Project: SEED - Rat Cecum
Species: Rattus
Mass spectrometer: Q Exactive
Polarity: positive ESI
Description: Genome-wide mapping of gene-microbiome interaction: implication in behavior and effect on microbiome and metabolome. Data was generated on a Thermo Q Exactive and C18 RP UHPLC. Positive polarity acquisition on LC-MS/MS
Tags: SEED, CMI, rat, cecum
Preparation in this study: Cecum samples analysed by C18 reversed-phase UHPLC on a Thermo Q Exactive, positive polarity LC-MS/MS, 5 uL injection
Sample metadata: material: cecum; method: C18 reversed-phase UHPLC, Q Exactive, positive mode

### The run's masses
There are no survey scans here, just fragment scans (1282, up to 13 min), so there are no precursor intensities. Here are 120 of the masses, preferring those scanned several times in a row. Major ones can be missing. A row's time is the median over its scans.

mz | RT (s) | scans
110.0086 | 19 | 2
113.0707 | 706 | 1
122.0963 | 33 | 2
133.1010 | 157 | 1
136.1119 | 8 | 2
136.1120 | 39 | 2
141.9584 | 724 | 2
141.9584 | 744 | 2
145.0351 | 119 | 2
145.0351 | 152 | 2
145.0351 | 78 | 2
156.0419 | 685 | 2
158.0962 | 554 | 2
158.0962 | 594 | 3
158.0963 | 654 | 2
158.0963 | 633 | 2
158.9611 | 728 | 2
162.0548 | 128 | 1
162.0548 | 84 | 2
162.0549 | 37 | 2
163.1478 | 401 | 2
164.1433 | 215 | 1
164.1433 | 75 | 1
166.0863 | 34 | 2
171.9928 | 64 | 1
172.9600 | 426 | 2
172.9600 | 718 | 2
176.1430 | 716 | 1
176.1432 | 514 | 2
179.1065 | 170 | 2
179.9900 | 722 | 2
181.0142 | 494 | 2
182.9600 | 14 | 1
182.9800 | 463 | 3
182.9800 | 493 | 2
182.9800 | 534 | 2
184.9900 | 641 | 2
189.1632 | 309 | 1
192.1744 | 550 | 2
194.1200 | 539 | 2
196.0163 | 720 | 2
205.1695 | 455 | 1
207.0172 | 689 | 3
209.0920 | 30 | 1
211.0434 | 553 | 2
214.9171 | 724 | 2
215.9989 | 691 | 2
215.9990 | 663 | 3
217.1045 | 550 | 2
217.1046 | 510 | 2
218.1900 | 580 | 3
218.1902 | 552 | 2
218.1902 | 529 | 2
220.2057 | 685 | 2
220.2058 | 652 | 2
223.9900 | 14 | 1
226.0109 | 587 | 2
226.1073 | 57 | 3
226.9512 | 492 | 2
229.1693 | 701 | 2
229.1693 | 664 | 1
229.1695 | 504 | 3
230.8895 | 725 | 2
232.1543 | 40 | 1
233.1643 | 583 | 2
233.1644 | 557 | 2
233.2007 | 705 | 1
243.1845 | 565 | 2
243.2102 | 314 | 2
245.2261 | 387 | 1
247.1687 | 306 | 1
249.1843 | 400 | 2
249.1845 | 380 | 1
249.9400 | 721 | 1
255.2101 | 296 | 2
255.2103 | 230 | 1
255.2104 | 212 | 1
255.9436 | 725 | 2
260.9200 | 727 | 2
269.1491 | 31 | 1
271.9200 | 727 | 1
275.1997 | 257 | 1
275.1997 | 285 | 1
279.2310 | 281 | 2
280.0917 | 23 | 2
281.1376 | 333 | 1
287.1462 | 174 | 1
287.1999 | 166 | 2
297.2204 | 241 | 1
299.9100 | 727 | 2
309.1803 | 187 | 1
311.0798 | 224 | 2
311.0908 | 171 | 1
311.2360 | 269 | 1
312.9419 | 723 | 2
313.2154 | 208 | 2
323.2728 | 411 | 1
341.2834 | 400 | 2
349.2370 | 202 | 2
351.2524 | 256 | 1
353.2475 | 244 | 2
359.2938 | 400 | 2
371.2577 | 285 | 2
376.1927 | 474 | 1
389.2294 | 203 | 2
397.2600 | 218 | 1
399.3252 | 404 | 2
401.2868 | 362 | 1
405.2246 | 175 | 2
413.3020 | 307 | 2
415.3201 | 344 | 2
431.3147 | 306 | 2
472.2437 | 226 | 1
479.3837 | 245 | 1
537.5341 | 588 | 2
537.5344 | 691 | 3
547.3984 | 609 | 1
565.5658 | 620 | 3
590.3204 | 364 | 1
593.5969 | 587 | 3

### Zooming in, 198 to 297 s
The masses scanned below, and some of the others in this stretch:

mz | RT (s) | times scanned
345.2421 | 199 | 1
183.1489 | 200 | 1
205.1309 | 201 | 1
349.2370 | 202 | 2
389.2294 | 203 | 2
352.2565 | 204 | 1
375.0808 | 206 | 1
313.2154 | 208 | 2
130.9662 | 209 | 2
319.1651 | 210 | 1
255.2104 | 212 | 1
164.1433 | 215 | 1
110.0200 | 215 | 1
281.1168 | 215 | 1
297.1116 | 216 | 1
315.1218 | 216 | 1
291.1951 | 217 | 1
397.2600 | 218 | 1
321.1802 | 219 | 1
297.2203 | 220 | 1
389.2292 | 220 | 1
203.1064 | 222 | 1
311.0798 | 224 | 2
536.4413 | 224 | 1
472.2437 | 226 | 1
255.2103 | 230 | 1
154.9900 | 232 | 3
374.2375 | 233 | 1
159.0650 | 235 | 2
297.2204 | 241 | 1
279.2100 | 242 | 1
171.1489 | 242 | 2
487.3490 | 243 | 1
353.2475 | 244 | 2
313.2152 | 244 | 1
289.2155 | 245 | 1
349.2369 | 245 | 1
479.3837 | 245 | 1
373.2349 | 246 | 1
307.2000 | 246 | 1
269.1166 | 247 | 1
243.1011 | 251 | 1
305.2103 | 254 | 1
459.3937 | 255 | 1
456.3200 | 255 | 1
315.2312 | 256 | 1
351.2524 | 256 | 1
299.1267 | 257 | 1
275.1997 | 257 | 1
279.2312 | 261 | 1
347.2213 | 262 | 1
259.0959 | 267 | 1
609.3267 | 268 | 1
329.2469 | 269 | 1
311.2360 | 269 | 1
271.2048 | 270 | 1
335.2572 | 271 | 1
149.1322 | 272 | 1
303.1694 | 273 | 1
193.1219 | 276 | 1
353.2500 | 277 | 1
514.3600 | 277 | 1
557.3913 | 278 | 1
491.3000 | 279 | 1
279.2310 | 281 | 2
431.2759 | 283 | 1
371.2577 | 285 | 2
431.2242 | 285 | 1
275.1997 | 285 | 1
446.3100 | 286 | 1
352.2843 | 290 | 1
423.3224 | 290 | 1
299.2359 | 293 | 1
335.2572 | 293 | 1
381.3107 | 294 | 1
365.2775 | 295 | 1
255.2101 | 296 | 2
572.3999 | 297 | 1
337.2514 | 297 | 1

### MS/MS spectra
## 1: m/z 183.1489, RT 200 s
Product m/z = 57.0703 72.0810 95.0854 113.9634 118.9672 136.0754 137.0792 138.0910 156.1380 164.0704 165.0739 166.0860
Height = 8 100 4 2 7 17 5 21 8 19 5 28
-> Ion formula C10H19N2O+; adduct and structure open. Confidence 0.98.
Peaks:
- 57.0703: C4H9+ (loss of C6H10N2O)
- 72.0810: C4H10N+ (loss of C6H9NO)
- 138.0910: C8H12NO+ (loss of C2H7N)
- 156.1380: C9H18NO+ (loss of HCN)

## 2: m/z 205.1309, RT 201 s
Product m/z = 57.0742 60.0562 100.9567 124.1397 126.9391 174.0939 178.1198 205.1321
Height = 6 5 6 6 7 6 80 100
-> Ion formula C10H18N2NaO+; adduct and structure open. A better scan would help confirm this. Confidence 0.92.
Peaks:
- 178.1198: C9H17NNaO+ (loss of HCN)
- 205.1321: precursor

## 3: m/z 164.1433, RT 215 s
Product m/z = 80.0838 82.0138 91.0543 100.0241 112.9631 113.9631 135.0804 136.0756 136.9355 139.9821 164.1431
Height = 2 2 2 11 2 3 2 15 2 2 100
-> Ion formula C11H18N+; adduct and structure open. A better scan would help confirm this.

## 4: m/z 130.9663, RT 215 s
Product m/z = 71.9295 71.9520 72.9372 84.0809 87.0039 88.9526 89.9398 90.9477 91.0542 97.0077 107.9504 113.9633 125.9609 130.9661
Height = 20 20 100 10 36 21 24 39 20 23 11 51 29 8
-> Reads as inorganic or metal-containing ion. Confidence 0.80.

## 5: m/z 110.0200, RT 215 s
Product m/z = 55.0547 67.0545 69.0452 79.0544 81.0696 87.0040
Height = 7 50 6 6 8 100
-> Reads as inorganic or metal-containing ion. A better scan would help confirm this. Confidence 0.90.

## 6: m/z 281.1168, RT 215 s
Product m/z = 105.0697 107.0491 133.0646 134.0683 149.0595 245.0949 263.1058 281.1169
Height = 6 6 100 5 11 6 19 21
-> Ion formula C18H17O3+; adduct and structure open. Confidence 0.98. Class: Furanoid lignans.
Peaks:
- 105.0697: C8H9+ (loss of C10H8O3)
- 107.0491: C7H7O+ (loss of C11H10O2)
- 133.0646: C9H9O+ (loss of C9H8O2)
- 149.0595: C9H9O2+ (loss of C9H8O)
- 245.0949: C18H13O+ (loss of 2 H2O)
- 263.1058: C18H15O2+ (loss of H2O)
- 281.1169: precursor

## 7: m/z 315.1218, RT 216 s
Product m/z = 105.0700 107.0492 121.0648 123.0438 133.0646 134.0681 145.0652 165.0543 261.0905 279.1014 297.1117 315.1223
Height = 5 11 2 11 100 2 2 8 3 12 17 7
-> Ion C18H19O5+, likely [M+H]+ of C18H18O5; structure open. Confidence 0.99. Class: Furanoid lignans.
Candidates for C18H18O5 [M+H]+, with the chance of each:
- 0.26 5-Hydroxyenterolactone, O=C1OCC(Cc2cccc(O)c2)C1Cc1cc(O)cc(O)c1
- 0.10 4'-Hydroxyenterolactone, O=C1OCC(Cc2ccc(O)c(O)c2)C1Cc1cccc(O)c1
- 0.08 4-Hydroxyenterolactone, O=C1OCC(Cc2cccc(O)c2)C1Cc1ccc(O)c(O)c1
- 0.04 6'-Hydroxyenterolactone, O=C1OCC(Cc2cc(O)ccc2O)C1Cc1cccc(O)c1
- 0.04 6-Hydroxyenterolactone, O=C1OCC(Cc2cccc(O)c2)C1Cc1cc(O)ccc1O
- 0.48 other
Peaks:
- 105.0700: C8H9+
- 107.0492: C7H7O+
- 123.0438: C7H7O2+ (loss of C11H12O3)
- 133.0646: C9H9O+ (loss of C9H10O4)
- 165.0543: C9H9O3+ (loss of C9H10O2)
- 279.1014: C18H15O3+ (loss of 2 H2O)
- 297.1117: C18H17O4+ (loss of H2O)
- 315.1223: precursor

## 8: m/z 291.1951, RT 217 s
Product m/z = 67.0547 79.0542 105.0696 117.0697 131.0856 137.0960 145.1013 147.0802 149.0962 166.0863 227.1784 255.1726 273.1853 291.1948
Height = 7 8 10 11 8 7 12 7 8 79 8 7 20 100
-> Ion formula C18H27O3+; adduct and structure open.

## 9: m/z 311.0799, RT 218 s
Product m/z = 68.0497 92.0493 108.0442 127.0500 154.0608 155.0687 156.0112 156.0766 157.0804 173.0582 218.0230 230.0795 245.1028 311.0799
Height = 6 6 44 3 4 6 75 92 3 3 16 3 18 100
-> Level 2: Sulfadimethoxine | C12H14N4O4S | [M+H]+ | COc1cc(NS(=O)(=O)c2ccc(N)cc2)nc(OC)n1 Ambiguous: Sulfadoxine (COc1ncnc(NS(=O)(=O)c2ccc(N)cc2)c1OC) fits too. Compound class: Benzenoids > Benzene and substituted derivatives.
Peaks:
- 92.0493: C6H6N+
- 108.0442: C6H6NO+
- 127.0500: C5H7N2O2+ (loss of C7H8N2O2S)
- 154.0608: C6H8N3O2+ (loss of C6H7NO2S)
- 156.0112: C6H6NO2S+ (loss of C6H9N3O2)
- 156.0766: C6H10N3O2+ (loss of C6H5NO2S)
- 218.0230: C6H8N3O4S+ (loss of C6H7N)
- 245.1028: C12H13N4O2+ (loss of H2O2S)
- 311.0799: precursor

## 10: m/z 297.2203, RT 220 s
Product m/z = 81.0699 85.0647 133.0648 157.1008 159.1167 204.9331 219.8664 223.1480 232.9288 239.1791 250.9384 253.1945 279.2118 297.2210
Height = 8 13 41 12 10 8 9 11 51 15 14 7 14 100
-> Best ion formula, uncertain: C21H29O+. Confidence 0.70.
Peaks:
- 81.0699: C6H9+
- 85.0647: C5H9O+
- 133.0648: C9H9O+ (loss of C12H20)
- 157.1008: C12H13+ (loss of C9H16O)
- 159.1167: C12H15+ (loss of C9H14O)
- 223.1480: C17H19+ (loss of C4H10O)
- 239.1791: C18H23+ (loss of C3H6O)
- 253.1945: C19H25+ (loss of C2H4O)
- 297.2210: precursor

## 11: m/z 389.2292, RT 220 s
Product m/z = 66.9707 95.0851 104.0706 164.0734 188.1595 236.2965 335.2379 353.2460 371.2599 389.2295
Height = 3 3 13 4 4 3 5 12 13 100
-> Best ion formula, uncertain: C21H34NaO5+. A better scan would help confirm this.

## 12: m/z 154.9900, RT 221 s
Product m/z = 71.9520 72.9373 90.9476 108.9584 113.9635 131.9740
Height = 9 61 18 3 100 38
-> Reads as inorganic or metal-containing ion. Confidence 0.80.

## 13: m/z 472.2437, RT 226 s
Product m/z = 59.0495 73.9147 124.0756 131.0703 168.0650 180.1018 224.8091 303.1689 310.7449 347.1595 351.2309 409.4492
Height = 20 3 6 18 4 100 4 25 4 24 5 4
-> Ranked ion formulas (unconfirmed): C25H34N3O6+ 0.44. By mass alone: 131.0703 C6H11O3+, 124.0756 C7H10NO+, 59.0495 C3H7O+.

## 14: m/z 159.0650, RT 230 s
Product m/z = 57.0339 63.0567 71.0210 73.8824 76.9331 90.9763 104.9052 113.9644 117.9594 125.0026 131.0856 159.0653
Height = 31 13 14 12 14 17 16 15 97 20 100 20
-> Reads as inorganic or metal-containing ion. A better scan would help confirm this. Confidence 0.78.

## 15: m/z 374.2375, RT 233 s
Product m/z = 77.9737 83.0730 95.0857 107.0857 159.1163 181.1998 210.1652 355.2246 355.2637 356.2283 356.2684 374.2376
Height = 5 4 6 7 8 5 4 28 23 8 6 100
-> Ion formula C21H34NaO4+; adduct and structure open. What was isolated is the M+1 isotope of that ion.

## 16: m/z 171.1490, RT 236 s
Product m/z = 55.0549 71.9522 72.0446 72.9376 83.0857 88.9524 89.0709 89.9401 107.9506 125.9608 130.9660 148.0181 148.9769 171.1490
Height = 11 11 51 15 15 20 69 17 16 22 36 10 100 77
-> Best ion formula, uncertain: C9H19N2O+.

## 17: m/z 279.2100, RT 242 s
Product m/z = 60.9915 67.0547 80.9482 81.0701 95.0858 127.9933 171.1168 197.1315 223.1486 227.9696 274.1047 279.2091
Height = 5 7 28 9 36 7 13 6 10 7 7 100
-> Best ion formula, uncertain: C21H27+. A better scan would help confirm this. Confidence 0.88.
Peaks:
- 67.0547: C5H7+
- 81.0701: C6H9+ (loss of C15H18)
- 95.0858: C7H11+ (loss of C14H16)
- 171.1168: C13H15+ (loss of C8H12)
- 197.1315: C15H17+ (loss of C6H10)
- 223.1486: C17H19+ (loss of C4H8)
- 279.2091: precursor

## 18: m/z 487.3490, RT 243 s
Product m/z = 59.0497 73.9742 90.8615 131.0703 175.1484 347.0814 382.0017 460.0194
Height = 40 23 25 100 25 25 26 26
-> [M+Na]+ of C27H48N2O4; probably 1,3-diaminopropane-CA, CC(CCC(=O)NCCCN)C1CCC2C3C(O)CC4CC(O)CCC4(C)C3CC(O)C12C or a near isomer. Confidence 0.84. Class: Steroids and steroid derivatives. Another ion of the same compound would help confirm this.
Peaks:
- 59.0497: C3H7O+
- 131.0703: C6H11O3+
- 175.1484: C13H19+

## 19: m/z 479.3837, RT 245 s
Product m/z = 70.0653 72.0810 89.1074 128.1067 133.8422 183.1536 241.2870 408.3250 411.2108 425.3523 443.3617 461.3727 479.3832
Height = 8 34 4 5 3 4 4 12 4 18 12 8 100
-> [M+H]+ of C28H50N2O4; probably Putrescine-CA, CC(CCC(=O)NCCCCN)C1CCC2C3C(O)CC4CC(O)CCC4(C)C3CC(O)C12C or a near isomer. Confidence 0.89.
Candidates for C28H50N2O4 [M+H]+, with the chance of each:
- 0.24 Putrescine-CA, CC(CCC(=O)NCCCCN)C1CCC2C3C(O)CC4CC(O)CCC4(C)C3CC(O)C12C
- 0.06 CC(CCC(=O)NCCCCN)C1C(O)CC2C3C(O)CC4CC(O)CCC4(C)C3CCC21C (in silico)
- 0.70 other
Peaks:
- 70.0653: C4H8N+
- 72.0810: C4H10N+
- 89.1074: C4H13N2+
- 128.1067: C7H14NO+
- 408.3250: C28H42NO+
- 425.3523: C28H45N2O+ (loss of 3 H2O)
- 443.3617: C28H47N2O2+ (loss of 2 H2O)
- 461.3727: C28H49N2O3+ (loss of H2O)
- 479.3832: precursor

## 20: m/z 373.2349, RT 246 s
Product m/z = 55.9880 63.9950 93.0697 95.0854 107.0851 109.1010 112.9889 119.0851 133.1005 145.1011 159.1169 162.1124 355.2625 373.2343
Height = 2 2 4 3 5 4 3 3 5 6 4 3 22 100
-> Best ion formula, uncertain: C21H34NaO4+. A better scan would help confirm this. Confidence 0.69.
Peaks:
- 63.9950: C4O+•
- 93.0697: C7H9+
- 95.0854: C7H11+
- 107.0851: C8H11+
- 109.1010: C8H13+
- 119.0851: C9H11+
- 133.1005: C10H13+
- 145.1011: C11H13+
- 159.1169: C12H15+
- 373.2343: precursor

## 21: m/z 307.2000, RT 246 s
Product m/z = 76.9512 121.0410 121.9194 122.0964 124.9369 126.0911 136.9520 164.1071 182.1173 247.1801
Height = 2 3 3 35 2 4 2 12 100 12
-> Best ion formula, uncertain: C17H27N2O3+. Confidence 0.51.
Peaks:
- 122.0964: C8H12N+ (loss of C9H15NO3)
- 126.0911: C7H12NO+ (loss of C10H15NO2)
- 164.1071: C10H14NO+ (loss of C7H13NO2)
- 182.1173: C10H16NO2+ (loss of C7H11NO)
- 247.1801: C15H23N2O+ (loss of C2H4O2)

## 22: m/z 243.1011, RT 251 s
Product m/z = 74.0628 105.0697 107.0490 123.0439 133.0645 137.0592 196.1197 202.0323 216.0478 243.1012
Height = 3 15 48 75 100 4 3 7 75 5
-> Likely Equol, Oc1ccc(C2COc3cc(O)ccc3C2)cc1 (C15H14O3, [M+H]+). Confidence 0.88. Class: Isoflavonoids.
Candidates for C15H14O3 [M+H]+, with the chance of each:
- 0.88 Equol, Oc1ccc(C2COc3cc(O)ccc3C2)cc1
- 0.12 other
Peaks:
- 105.0697: C8H9+ (loss of C7H6O3)
- 107.0490: C7H7O+ hydroxybenzyl
- 123.0439: C7H7O2+ (loss of C8H8O)
- 133.0645: C9H9O+ (loss of C6H6O2)
- 243.1012: precursor

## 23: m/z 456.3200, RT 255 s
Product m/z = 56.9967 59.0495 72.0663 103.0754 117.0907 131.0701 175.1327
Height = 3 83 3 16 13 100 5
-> Ranked ion formulas (unconfirmed): C27H42N3O3+ 0.14. By mass alone: 131.0701 C6H11O3+, 117.0907 C6H13O2+, 103.0754 C5H11O2+, 59.0495 C3H7O+.

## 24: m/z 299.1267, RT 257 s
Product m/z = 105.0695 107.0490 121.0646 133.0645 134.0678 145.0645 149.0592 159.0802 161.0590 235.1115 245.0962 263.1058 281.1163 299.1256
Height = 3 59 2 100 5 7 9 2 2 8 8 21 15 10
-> Neutral formula C18H18O4 ([M+H]+); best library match Enterolactone, SMILES O=C1OCC(Cc2cccc(O)c2)C1Cc1cccc(O)c1.
Peaks:
- 105.0695: C8H9+ (loss of C10H10O4)
- 107.0490: C7H7O+ (loss of C11H12O3)
- 121.0646: C8H9O+ (loss of C10H10O3)
- 133.0645: C9H9O+ (loss of C9H10O3)
- 145.0645: C10H9O+ (loss of C8H10O3)
- 149.0592: C9H9O2+ (loss of C9H10O2)
- 159.0802: C11H11O+ (loss of C7H8O3)
- 161.0590: C10H9O2+ (loss of C8H10O2)
- 235.1115: C17H15O+ (loss of CH2O2 + H2O)
- 245.0962: C18H13O+ (loss of 3 H2O)
- 263.1058: C18H15O2+ (loss of 2 H2O)
- 281.1163: C18H17O3+ (loss of H2O)
- 299.1256: precursor

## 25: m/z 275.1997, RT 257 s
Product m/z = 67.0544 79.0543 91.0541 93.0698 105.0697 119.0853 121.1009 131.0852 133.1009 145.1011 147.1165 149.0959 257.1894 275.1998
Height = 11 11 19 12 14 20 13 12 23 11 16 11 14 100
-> Ion formula C18H27O2+; adduct and structure open. Confidence 1.00. Class: Fatty Acyls.
Peaks:
- 67.0544: C5H7+
- 79.0543: C6H7+ (loss of C12H20O2)
- 91.0541: C7H7+ (loss of C11H20O2)
- 93.0698: C7H9+ (loss of C11H18O2)
- 105.0697: C8H9+ (loss of C10H18O2)
- 119.0853: C9H11+ (loss of C9H16O2)
- 121.1009: C9H13+ (loss of C9H14O2)
- 131.0852: C10H11+ (loss of C8H16O2)
- 133.1009: C10H13+ (loss of C8H14O2)
- 145.1011: C11H13+ (loss of C7H14O2)
- 147.1165: C11H15+ (loss of C7H12O2)
- 149.0959: C10H13O+ (loss of C8H14O)
- 257.1894: C18H25O+ (loss of H2O)
- 275.1998: precursor

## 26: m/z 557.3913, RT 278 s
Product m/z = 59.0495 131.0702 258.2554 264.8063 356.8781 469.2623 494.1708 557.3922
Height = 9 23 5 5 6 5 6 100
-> Ion C31H54N2NaO5+, likely [M+Na]+ of C31H54N2O5; structure open. Confidence 0.89. Class: Steroids and steroid derivatives. Another ion of the same compound would help confirm this.
Peaks:
- 59.0495: C3H7O+
- 131.0702: C6H11O3+
- 557.3922: precursor

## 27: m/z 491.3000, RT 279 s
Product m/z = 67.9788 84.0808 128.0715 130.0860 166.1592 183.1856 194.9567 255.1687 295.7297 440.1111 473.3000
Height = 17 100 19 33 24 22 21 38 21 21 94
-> By mass alone: 166.1592 C11H20N+, 130.0860 C6H12NO2+, 84.0808 C5H10N+.

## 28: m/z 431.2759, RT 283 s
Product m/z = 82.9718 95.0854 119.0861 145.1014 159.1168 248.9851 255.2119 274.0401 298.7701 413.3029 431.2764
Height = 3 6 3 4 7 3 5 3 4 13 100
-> Ion formula C24H40NaO5+; adduct and structure open. A better scan would help confirm this.

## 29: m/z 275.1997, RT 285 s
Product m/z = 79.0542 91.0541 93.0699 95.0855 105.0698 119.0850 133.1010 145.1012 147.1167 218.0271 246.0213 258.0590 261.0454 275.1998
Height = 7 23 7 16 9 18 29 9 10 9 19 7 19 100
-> Ion formula C18H27O2+; adduct and structure open. Confidence 0.99.
Peaks:
- 79.0542: C6H7+ (loss of C12H20O2)
- 91.0541: C7H7+ (loss of C11H20O2)
- 93.0699: C7H9+ (loss of C11H18O2)
- 95.0855: C7H11+ (loss of C11H16O2)
- 105.0698: C8H9+ (loss of C10H18O2)
- 119.0850: C9H11+ (loss of C9H16O2)
- 133.1010: C10H13+ (loss of C8H14O2)
- 145.1012: C11H13+ (loss of C7H14O2)
- 147.1167: C11H15+ (loss of C7H12O2)
- 275.1998: precursor

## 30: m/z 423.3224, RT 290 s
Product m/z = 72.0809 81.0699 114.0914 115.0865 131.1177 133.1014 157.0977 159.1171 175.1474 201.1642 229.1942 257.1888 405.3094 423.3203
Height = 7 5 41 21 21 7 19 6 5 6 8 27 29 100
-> Ion C24H43N2O4+, likely [M+H]+ of C24H42N2O4; structure open. Confidence 0.86.
Peaks:
- 72.0809: C4H10N+
- 81.0699: C6H9+
- 114.0914: C6H12NO+
- 115.0865: C5H11N2O+
- 131.1177: C6H15N2O+
- 133.1014: C10H13+
- 157.0977: C7H13N2O2+
- 159.1171: C12H15+
- 175.1474: C13H19+
- 201.1642: C15H21+
- 229.1942: C17H25+ (loss of C7H18N2O4)
- 405.3094: C24H41N2O3+ (loss of H2O)
- 423.3203: precursor

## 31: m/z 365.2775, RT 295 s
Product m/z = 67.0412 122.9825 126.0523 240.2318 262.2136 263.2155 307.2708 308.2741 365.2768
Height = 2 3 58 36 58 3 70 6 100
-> [M+Na]+ of C19H38N2O3: Lauramidopropyl betaine, CCCCCCCCCCCC(=O)NCCC[N+](C)(C)CC(=O)[O-], or an isomer much like it. Confidence 0.94.
Peaks:
- 126.0523: C4H9NNaO2+
- 240.2318: C15H30NO+ (loss of C4H8NNaO2)
- 262.2136: C15H29NNaO+ (loss of C4H9NO2)
- 307.2708: C17H36N2NaO+ (loss of C2H2O2)
- 365.2768: precursor

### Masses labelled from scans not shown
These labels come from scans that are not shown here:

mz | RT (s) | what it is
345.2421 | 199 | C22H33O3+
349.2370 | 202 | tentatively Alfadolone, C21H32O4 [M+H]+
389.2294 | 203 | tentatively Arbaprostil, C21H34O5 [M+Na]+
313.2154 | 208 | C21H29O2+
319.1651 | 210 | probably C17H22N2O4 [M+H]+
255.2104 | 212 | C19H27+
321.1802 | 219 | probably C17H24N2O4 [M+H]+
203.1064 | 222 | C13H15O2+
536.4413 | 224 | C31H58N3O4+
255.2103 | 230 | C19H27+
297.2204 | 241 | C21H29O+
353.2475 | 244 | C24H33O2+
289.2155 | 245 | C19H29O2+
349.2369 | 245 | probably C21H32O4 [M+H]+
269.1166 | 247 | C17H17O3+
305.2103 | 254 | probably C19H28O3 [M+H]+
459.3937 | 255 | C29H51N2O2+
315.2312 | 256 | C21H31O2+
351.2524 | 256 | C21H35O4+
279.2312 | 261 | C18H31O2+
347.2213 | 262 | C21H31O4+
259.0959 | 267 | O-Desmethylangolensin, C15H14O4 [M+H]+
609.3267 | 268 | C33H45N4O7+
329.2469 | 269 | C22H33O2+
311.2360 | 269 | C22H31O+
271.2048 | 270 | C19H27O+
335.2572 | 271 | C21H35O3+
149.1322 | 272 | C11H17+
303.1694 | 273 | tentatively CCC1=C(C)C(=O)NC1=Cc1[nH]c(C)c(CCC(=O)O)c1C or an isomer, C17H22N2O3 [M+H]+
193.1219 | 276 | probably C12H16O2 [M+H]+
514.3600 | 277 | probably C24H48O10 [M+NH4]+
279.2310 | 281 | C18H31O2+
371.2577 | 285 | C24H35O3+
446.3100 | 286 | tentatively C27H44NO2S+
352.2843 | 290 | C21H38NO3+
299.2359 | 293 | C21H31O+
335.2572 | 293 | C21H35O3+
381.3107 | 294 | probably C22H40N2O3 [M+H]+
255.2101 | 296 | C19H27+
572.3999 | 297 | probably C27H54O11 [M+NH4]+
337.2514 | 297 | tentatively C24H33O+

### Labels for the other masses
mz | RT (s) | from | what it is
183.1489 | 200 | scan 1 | C10H19N2O+
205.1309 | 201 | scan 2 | probably C10H18N2NaO+
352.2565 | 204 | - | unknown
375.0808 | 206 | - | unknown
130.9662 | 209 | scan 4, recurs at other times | probably an inorganic or metal-containing ion (perhaps background, or a peak's tail)
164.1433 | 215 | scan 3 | probably C11H18N+
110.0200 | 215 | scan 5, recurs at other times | probably an inorganic or metal-containing ion (perhaps background, or a peak's tail)
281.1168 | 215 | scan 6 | C18H17O3+
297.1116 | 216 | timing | probably [M+H-H2O]+ of the molecule that gives 315.1218 (C18H18O5)
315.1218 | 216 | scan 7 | probably C18H18O5 [M+H]+
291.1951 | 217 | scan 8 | probably C18H27O3+
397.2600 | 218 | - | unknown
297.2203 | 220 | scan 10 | tentatively C21H29O+
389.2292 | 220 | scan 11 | tentatively C21H34NaO5+
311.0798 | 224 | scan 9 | putatively Sulfadimethoxine or an isomer, C12H14N4O4S [M+H]+, often an added standard
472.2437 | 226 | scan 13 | unknown
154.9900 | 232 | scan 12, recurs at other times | probably an inorganic or metal-containing ion (perhaps background, or a peak's tail)
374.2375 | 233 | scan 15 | perhaps an isotope peak of C21H34NaO4+
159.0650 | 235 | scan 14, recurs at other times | probably an inorganic or metal-containing ion (perhaps background, or a peak's tail)
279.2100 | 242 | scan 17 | tentatively C21H27+
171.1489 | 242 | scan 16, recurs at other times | tentatively C9H19N2O+ (perhaps background, or a peak's tail)
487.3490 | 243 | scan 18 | likely 1,3-diaminopropane-CA or an isomer, C27H48N2O4 [M+Na]+
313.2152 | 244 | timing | probably [M+H-2H2O]+ of the molecule that gives 349.2369 (C21H32O4)
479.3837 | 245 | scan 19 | likely Putrescine-CA or an isomer, C28H50N2O4 [M+H]+
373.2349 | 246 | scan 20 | tentatively C21H34NaO4+
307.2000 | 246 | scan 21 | tentatively C17H27N2O3+
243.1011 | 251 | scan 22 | likely Equol, C15H14O3 [M+H]+
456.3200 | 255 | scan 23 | unknown
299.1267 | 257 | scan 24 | putatively Enterolactone, C18H18O4 [M+H]+
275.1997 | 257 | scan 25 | C18H27O2+
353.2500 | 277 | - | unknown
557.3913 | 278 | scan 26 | probably C31H54N2O5 [M+Na]+
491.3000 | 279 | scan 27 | unknown
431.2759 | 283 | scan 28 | probably C24H40NaO5+
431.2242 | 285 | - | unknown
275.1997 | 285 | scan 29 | C18H27O2+
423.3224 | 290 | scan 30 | probably C24H42N2O4 [M+H]+
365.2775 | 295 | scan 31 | Lauramidopropyl betaine or an isomer, C19H38N2O3 [M+Na]+, usually a lab contaminant

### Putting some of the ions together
- At 216 s, 2 masses probably come from one molecule, C18H18O5: 315.1218 [M+H]+ and 297.1116 [M+H-H2O]+.
- At 245 s, 2 masses probably come from one molecule, C21H32O4: 349.2369 [M+H]+ and 313.2152 [M+H-2H2O]+.